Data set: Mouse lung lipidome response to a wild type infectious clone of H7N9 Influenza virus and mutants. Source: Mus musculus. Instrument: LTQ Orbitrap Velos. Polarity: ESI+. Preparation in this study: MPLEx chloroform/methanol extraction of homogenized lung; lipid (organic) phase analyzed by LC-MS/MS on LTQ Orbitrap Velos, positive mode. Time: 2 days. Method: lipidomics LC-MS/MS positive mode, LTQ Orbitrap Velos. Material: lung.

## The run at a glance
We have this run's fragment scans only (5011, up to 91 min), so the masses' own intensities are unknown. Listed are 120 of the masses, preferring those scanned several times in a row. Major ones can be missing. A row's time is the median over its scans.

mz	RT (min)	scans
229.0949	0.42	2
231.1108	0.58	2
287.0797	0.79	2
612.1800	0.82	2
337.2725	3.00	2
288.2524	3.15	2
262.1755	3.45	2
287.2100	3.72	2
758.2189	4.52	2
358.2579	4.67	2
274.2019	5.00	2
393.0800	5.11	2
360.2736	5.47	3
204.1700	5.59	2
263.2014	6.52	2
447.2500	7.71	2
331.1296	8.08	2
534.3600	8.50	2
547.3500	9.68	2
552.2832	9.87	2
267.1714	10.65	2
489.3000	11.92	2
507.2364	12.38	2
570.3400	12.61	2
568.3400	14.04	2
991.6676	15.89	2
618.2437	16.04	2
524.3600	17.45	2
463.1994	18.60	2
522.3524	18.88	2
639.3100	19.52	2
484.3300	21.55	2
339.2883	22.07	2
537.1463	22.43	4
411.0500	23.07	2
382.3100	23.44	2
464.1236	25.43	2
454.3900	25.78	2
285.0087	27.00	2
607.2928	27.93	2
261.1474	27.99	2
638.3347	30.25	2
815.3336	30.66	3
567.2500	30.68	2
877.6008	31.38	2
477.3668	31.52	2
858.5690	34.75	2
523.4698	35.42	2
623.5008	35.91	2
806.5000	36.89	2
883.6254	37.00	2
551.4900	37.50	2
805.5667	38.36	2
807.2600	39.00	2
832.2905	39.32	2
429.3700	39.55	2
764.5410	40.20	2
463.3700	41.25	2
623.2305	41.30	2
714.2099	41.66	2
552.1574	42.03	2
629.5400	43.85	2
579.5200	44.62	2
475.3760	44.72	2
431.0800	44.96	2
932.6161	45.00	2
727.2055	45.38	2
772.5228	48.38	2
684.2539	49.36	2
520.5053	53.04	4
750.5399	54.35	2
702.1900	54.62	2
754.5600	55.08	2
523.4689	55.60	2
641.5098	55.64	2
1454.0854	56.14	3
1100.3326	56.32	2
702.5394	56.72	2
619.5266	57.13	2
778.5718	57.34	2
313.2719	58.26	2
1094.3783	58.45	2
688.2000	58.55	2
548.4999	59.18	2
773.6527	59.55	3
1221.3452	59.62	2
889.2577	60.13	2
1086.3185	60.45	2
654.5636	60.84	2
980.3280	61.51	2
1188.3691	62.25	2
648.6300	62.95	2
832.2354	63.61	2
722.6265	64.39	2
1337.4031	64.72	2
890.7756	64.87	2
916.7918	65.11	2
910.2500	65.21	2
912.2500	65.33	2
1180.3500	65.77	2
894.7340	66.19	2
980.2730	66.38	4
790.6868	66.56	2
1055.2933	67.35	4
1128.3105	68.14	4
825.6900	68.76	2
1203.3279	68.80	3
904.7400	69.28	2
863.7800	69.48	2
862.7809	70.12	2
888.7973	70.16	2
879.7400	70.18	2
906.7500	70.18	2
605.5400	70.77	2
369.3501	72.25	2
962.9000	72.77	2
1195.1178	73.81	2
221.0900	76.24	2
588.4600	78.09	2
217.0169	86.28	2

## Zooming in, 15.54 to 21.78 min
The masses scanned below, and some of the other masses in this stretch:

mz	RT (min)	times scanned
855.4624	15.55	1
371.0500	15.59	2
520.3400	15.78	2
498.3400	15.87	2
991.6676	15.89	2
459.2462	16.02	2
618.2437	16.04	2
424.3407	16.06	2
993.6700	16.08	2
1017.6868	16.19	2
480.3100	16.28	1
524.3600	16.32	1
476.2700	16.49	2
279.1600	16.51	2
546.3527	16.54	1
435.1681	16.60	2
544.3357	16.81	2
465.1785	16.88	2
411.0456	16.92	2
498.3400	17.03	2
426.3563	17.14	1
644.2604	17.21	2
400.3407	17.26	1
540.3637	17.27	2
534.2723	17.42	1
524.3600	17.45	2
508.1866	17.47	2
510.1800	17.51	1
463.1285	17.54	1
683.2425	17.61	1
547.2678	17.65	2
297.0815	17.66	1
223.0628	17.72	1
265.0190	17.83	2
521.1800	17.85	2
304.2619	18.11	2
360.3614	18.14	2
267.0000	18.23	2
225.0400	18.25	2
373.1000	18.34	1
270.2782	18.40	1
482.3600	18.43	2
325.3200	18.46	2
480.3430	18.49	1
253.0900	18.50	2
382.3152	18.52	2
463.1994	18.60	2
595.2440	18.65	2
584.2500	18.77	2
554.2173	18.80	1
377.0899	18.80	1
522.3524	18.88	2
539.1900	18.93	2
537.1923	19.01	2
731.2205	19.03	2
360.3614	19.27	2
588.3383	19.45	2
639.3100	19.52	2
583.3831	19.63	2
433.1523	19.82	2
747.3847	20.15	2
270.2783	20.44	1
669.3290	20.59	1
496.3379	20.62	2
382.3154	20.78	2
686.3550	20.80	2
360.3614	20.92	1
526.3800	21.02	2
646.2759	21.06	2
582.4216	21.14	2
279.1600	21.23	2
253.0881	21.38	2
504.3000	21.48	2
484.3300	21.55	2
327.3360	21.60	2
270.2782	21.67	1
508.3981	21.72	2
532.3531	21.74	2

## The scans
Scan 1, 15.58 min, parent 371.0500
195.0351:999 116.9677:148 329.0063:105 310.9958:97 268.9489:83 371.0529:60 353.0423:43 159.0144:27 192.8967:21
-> Formula candidates: C15H16FN2O4S2+, score 0.36. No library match.

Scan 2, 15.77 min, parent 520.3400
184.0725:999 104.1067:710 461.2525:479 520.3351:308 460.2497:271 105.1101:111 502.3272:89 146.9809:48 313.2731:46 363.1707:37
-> Likely the lipid LPC 18:2 (C26H50NO7P, [M+H]+). (p = 0.79).
Annotated peaks:
  104.1067 = C5H14NO+
  184.0725 = C5H15NO4P+
  313.2731 = C19H37O3+
  502.3272 = C26H49NO6P+ (loss of H2O)
  520.3351 = C26H51NO7P+ (precursor)

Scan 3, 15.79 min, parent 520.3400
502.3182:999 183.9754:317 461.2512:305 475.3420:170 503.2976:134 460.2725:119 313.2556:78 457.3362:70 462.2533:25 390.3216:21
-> The ion is C26H51NO7P+. A better scan would help confirm this. Some main peaks are unassigned, so the spectrum may be mixed.

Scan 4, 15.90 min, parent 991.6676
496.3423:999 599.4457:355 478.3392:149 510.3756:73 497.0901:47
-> The ion is C48H101N2O14P2+. A better scan would help confirm this. (p = 0.97).
Annotated peaks:
  496.3423 = C31H46NO4+
  510.3756 = C29H52NO6+
  599.4457 = C29H63N2O10+

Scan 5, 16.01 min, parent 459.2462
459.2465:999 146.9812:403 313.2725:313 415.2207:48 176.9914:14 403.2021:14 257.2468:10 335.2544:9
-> [M+Na]+ of C21H41O7P; a weak lead is C=COP(=O)(O)OCC(O)COC(=O)CCCCCCCCCCCCCCC or something close to it. (p = 0.51). Likely class: Glycerophospholipids.
Structure candidates for C21H41O7P [M+Na]+, most likely first:
  C=COP(=O)(O)OCC(O)COC(=O)CCCCCCCCCCCCCCC 0.25
  CCCCCCCCCCCCCCCC(=O)OCC(O)COP1(=O)OCCO1 (in silico) 0.10
  none of these 0.65
Annotated peaks:
  146.9812 = C2H5NaO4P+
  313.2725 = C19H37O3+
  415.2207 = C19H37NaO6P+ (loss of C2H4O)
  459.2465 = C21H41NaO7P+ (precursor)

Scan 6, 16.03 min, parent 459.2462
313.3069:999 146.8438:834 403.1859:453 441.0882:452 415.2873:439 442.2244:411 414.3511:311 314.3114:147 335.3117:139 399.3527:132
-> Best ion formula, uncertain: C21H41NaO7P+. A better scan would help confirm this.

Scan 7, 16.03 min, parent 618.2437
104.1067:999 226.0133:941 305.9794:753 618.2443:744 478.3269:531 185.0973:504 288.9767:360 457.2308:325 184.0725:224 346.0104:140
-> Small ions: 104.1067 C5H14NO+. No confident formula. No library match.

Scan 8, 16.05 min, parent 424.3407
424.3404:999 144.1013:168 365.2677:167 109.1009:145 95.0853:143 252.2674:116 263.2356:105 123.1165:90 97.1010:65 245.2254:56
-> Best ion formula, uncertain: C25H46NO4+. (p = 0.69). Likely class: Fatty Acyls.
Annotated peaks:
  95.0853 = C7H11+
  97.1010 = C7H13+
  109.1009 = C8H13+
  123.1165 = C9H15+
  144.1013 = C7H14NO2+
  245.2254 = C18H29+
  252.2674 = C17H34N+
  263.2356 = C18H31O+
  365.2677 = C22H37O4+ (loss of C3H9N)
  424.3404 = C25H46NO4+ (precursor)

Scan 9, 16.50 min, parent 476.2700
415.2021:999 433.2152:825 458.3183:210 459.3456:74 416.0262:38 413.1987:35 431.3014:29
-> The ion is C21H44NNaO7P+. A better scan would help confirm this. Some main peaks are unassigned, so the spectrum may be mixed.

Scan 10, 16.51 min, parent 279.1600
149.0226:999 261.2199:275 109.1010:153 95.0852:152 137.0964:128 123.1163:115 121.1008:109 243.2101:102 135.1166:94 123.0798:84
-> Small ions: 137.0964 C9H13O+, 135.1166 C10H15+, 123.1163 C9H15+, 121.1008 C9H13+, 109.1010 C8H13+, 95.0852 C7H11+. Formula candidates: C13H27O4S+, score 0.17. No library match.

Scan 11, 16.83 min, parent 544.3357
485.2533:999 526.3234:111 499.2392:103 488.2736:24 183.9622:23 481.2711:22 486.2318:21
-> The ion is C26H52NNaO7P+. A better scan would help confirm this.

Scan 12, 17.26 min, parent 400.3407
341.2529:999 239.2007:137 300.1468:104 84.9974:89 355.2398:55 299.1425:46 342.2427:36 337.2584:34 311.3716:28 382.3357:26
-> The ion is C23H46NO4+. A better scan would help confirm this.

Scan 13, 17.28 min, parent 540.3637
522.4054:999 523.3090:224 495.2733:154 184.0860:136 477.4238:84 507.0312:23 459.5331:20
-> The ion is C26H55NO8P+. A better scan would help confirm this. Some main peaks are unassigned, so the spectrum may be mixed.

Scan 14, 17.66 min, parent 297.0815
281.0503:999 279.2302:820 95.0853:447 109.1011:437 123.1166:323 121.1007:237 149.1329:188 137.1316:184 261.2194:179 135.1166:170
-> Likely siloxane background ion. A better scan would help confirm this. (p = 0.93)

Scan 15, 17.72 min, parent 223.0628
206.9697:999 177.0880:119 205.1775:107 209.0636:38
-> Likely siloxane background ion. A better scan would help confirm this. (p = 0.93)

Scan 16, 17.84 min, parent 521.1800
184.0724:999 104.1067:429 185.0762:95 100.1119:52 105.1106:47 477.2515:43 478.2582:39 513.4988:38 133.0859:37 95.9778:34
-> Small ions: 104.1067 C5H14NO+, 100.1119 C6H14N+. No confident formula. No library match.

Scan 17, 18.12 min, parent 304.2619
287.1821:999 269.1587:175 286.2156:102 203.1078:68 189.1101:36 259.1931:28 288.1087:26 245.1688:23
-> The ion is C20H34NO+. A better scan would help confirm this. Some main peaks are unassigned, so the spectrum may be mixed.

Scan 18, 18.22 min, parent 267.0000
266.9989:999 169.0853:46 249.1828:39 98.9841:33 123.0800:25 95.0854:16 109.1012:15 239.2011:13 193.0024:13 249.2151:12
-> No confident formula. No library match.

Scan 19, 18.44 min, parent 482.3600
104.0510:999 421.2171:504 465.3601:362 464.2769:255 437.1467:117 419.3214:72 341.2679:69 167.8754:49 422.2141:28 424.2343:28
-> The ion is C24H53NO6P+. A better scan would help confirm this. Some main peaks are unassigned, so the spectrum may be mixed.

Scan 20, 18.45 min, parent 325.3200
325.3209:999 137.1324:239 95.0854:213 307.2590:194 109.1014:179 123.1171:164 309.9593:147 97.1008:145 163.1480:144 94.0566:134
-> Best ion formula, uncertain: C20H41N2O+. (p = 0.56).
Structure candidates for C20H40N2O [M+H]+, most likely first:
  [(Z)-nonadec-9-enyl]urea, CCCCCCCCCC=CCCCCCCCCNC(N)=O 0.07
  CCCC1(CC(C)O)CCC2(CCN(CCCNCC)C2)CC1 (in silico) 0.03
  none of these 0.90
Annotated peaks:
  95.0854 = C7H11+
  97.1008 = C7H13+
  109.1014 = C8H13+
  123.1171 = C9H15+
  137.1324 = C10H17+
  163.1480 = C12H19+
  325.3209 = C20H41N2O+ (precursor)

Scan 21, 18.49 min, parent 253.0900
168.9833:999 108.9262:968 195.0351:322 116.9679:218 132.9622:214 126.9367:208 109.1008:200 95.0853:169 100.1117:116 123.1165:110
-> Small ions: 123.1165 C9H15+, 109.1008 C8H13+, 95.0853 C7H11+. No confident formula. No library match.

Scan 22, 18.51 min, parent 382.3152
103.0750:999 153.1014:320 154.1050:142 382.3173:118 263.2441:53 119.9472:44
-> Small ions: 103.0750 C5H11O2+. No confident formula. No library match.

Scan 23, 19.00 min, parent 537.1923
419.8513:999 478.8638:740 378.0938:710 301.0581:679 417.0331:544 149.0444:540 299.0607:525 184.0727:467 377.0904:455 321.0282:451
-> No confident formula. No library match.

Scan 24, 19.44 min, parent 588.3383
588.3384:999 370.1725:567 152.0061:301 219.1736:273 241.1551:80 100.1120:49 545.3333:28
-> [M+Na]+ of C33H47N3O5; best candidate, uncertain: CC(C)(C)c1cc(Cn2c(=O)[nH]c(=O)n(Cc3cc(C(C)(C)C)c(O)c(C(C)(C)C)c3)c2=O)cc(C(C)(C)C)c1O. (p = 0.64). Likely class: Benzene and substituted derivatives.
Structure candidates for C33H47N3O5 [M+Na]+, most likely first:
  CC(C)(C)c1cc(Cn2c(=O)[nH]c(=O)n(Cc3cc(C(C)(C)C)c(O)c(C(C)(C)C)c3)c2=O)cc(C(C)(C)C)c1O 0.64
  none of these 0.36
Annotated peaks:
  100.1120 = C6H14N+
  152.0061 = C3H3N3NaO3+
  219.1736 = C15H23O+
  370.1725 = C18H25N3NaO4+
  545.3333 = C32H46N2NaO4+ (loss of HNCO)
  588.3384 = C33H47N3NaO5+ (precursor)

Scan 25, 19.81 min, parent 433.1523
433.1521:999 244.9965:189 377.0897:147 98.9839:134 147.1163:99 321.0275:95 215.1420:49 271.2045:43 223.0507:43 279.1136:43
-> Losses from the precursor: C4H8 to 377.0897. Small ions: 147.1163 C11H15+. Formula candidates: C24H27NaO4P+, score 0.10. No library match.

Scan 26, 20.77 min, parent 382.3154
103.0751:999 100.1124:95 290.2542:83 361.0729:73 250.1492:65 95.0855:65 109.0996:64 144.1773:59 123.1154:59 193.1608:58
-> Small ions: 103.0751 C5H11O2+, 100.1124 C6H14N+, 95.0855 C7H11+. No confident formula. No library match.

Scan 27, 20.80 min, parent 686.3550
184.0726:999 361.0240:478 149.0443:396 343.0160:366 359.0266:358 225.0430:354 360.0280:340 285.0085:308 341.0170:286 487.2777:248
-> No confident formula. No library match.

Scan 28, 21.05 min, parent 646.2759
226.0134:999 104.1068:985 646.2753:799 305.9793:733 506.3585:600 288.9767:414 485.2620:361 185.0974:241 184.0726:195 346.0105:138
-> Small ions: 104.1068 C5H14NO+. No confident formula. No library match.

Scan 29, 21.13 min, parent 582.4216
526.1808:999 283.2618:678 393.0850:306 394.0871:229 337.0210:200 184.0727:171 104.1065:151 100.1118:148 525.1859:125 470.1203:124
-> Small ions: 104.1065 C5H14NO+, 100.1118 C6H14N+. No confident formula. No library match.

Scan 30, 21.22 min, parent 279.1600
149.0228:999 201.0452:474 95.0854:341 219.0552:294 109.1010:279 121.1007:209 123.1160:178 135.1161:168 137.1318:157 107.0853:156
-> Small ions: 137.1318 C10H17+, 135.1161 C10H15+, 123.1160 C9H15+, 121.1007 C9H13+, 109.1010 C8H13+, 107.0853 C8H11+, 95.0854 C7H11+. No confident formula. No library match.

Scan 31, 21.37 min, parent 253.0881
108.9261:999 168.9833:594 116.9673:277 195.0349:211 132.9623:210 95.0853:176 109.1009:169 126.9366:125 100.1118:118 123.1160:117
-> Small ions: 123.1160 C9H15+, 109.1009 C8H13+, 95.0853 C7H11+. No confident formula. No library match.

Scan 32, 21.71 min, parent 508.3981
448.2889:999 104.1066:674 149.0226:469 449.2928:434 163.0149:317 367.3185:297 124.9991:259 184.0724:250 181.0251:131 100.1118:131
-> Small ions: 104.1066 C5H14NO+, 100.1118 C6H14N+. No confident formula. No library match.

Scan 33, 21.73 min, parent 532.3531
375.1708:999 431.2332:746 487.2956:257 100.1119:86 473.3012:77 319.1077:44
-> Losses from the precursor: C2H7N to 487.2956. Small ions: 100.1119 C6H14N+. No confident formula. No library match.

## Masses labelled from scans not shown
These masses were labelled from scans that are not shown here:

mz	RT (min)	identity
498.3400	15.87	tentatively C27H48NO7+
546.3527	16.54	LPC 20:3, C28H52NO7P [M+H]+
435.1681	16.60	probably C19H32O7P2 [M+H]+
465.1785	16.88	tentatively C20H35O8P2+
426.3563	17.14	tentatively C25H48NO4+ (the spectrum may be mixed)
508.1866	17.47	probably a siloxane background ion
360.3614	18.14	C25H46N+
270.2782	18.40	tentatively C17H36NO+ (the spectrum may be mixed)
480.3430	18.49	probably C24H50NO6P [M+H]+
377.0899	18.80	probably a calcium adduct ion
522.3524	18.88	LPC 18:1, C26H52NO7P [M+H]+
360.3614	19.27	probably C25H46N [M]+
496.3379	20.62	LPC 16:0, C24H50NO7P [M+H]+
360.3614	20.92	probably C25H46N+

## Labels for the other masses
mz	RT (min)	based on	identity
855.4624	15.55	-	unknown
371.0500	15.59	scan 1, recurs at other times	unknown (perhaps background, or a peak's tail)
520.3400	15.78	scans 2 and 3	likely LPC 18:2, C26H50NO7P [M+H]+
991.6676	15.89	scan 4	probably C48H101N2O14P2+
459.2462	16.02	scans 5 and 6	tentatively C=COP(=O)(O)OCC(O)COC(=O)CCCCCCCCCCCCCCC or an isomer, C21H41O7P [M+Na]+
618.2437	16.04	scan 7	unknown
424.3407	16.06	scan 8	tentatively C25H46NO4+
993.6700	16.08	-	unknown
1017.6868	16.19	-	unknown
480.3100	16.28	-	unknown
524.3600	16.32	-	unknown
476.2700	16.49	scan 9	probably C21H44NNaO7P+ (the spectrum may be mixed)
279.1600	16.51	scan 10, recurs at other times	unknown (perhaps background, or a peak's tail)
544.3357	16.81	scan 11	probably C26H52NNaO7P+
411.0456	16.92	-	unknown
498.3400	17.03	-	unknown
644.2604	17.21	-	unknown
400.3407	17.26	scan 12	probably C23H46NO4+
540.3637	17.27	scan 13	probably C26H55NO8P+ (the spectrum may be mixed)
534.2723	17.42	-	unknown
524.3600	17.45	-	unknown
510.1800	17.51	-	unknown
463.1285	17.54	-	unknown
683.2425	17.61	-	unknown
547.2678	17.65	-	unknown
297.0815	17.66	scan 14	probably a siloxane background ion
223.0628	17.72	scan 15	probably a siloxane background ion
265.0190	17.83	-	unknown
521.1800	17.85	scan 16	unknown
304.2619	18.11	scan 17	probably C20H34NO+ (the spectrum may be mixed)
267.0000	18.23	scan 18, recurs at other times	unknown (perhaps background, or a peak's tail)
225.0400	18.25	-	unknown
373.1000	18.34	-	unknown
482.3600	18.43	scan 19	probably C24H53NO6P+ (the spectrum may be mixed)
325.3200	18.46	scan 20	tentatively C20H41N2O+
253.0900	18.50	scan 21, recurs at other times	unknown (perhaps background, or a peak's tail)
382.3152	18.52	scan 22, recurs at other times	unknown (perhaps background, or a peak's tail)
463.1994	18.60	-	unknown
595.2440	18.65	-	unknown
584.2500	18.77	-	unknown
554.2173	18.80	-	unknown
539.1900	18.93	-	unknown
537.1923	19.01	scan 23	unknown
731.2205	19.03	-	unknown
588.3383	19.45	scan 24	tentatively CC(C)(C)c1cc(Cn2c(=O)[nH]c(=O)n(Cc3cc(C(C)(C)C)c(O)c(C(C)(C)C)c3)c2=O)cc(C(C)(C)C)c1O, C33H47N3O5 [M+Na]+, usually a lab contaminant
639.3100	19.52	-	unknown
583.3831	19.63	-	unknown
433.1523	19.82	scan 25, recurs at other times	unknown (perhaps background, or a peak's tail)
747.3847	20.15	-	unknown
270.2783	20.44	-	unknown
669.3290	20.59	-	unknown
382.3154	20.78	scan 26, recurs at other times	unknown (perhaps background, or a peak's tail)
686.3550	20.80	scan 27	unknown
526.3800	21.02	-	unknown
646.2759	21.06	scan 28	unknown
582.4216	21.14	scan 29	unknown
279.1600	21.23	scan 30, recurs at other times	unknown (perhaps background, or a peak's tail)
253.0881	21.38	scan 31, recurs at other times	unknown (perhaps background, or a peak's tail)
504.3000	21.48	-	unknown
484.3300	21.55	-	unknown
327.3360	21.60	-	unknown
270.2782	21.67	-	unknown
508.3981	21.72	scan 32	unknown
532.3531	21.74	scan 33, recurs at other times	unknown (perhaps background, or a peak's tail)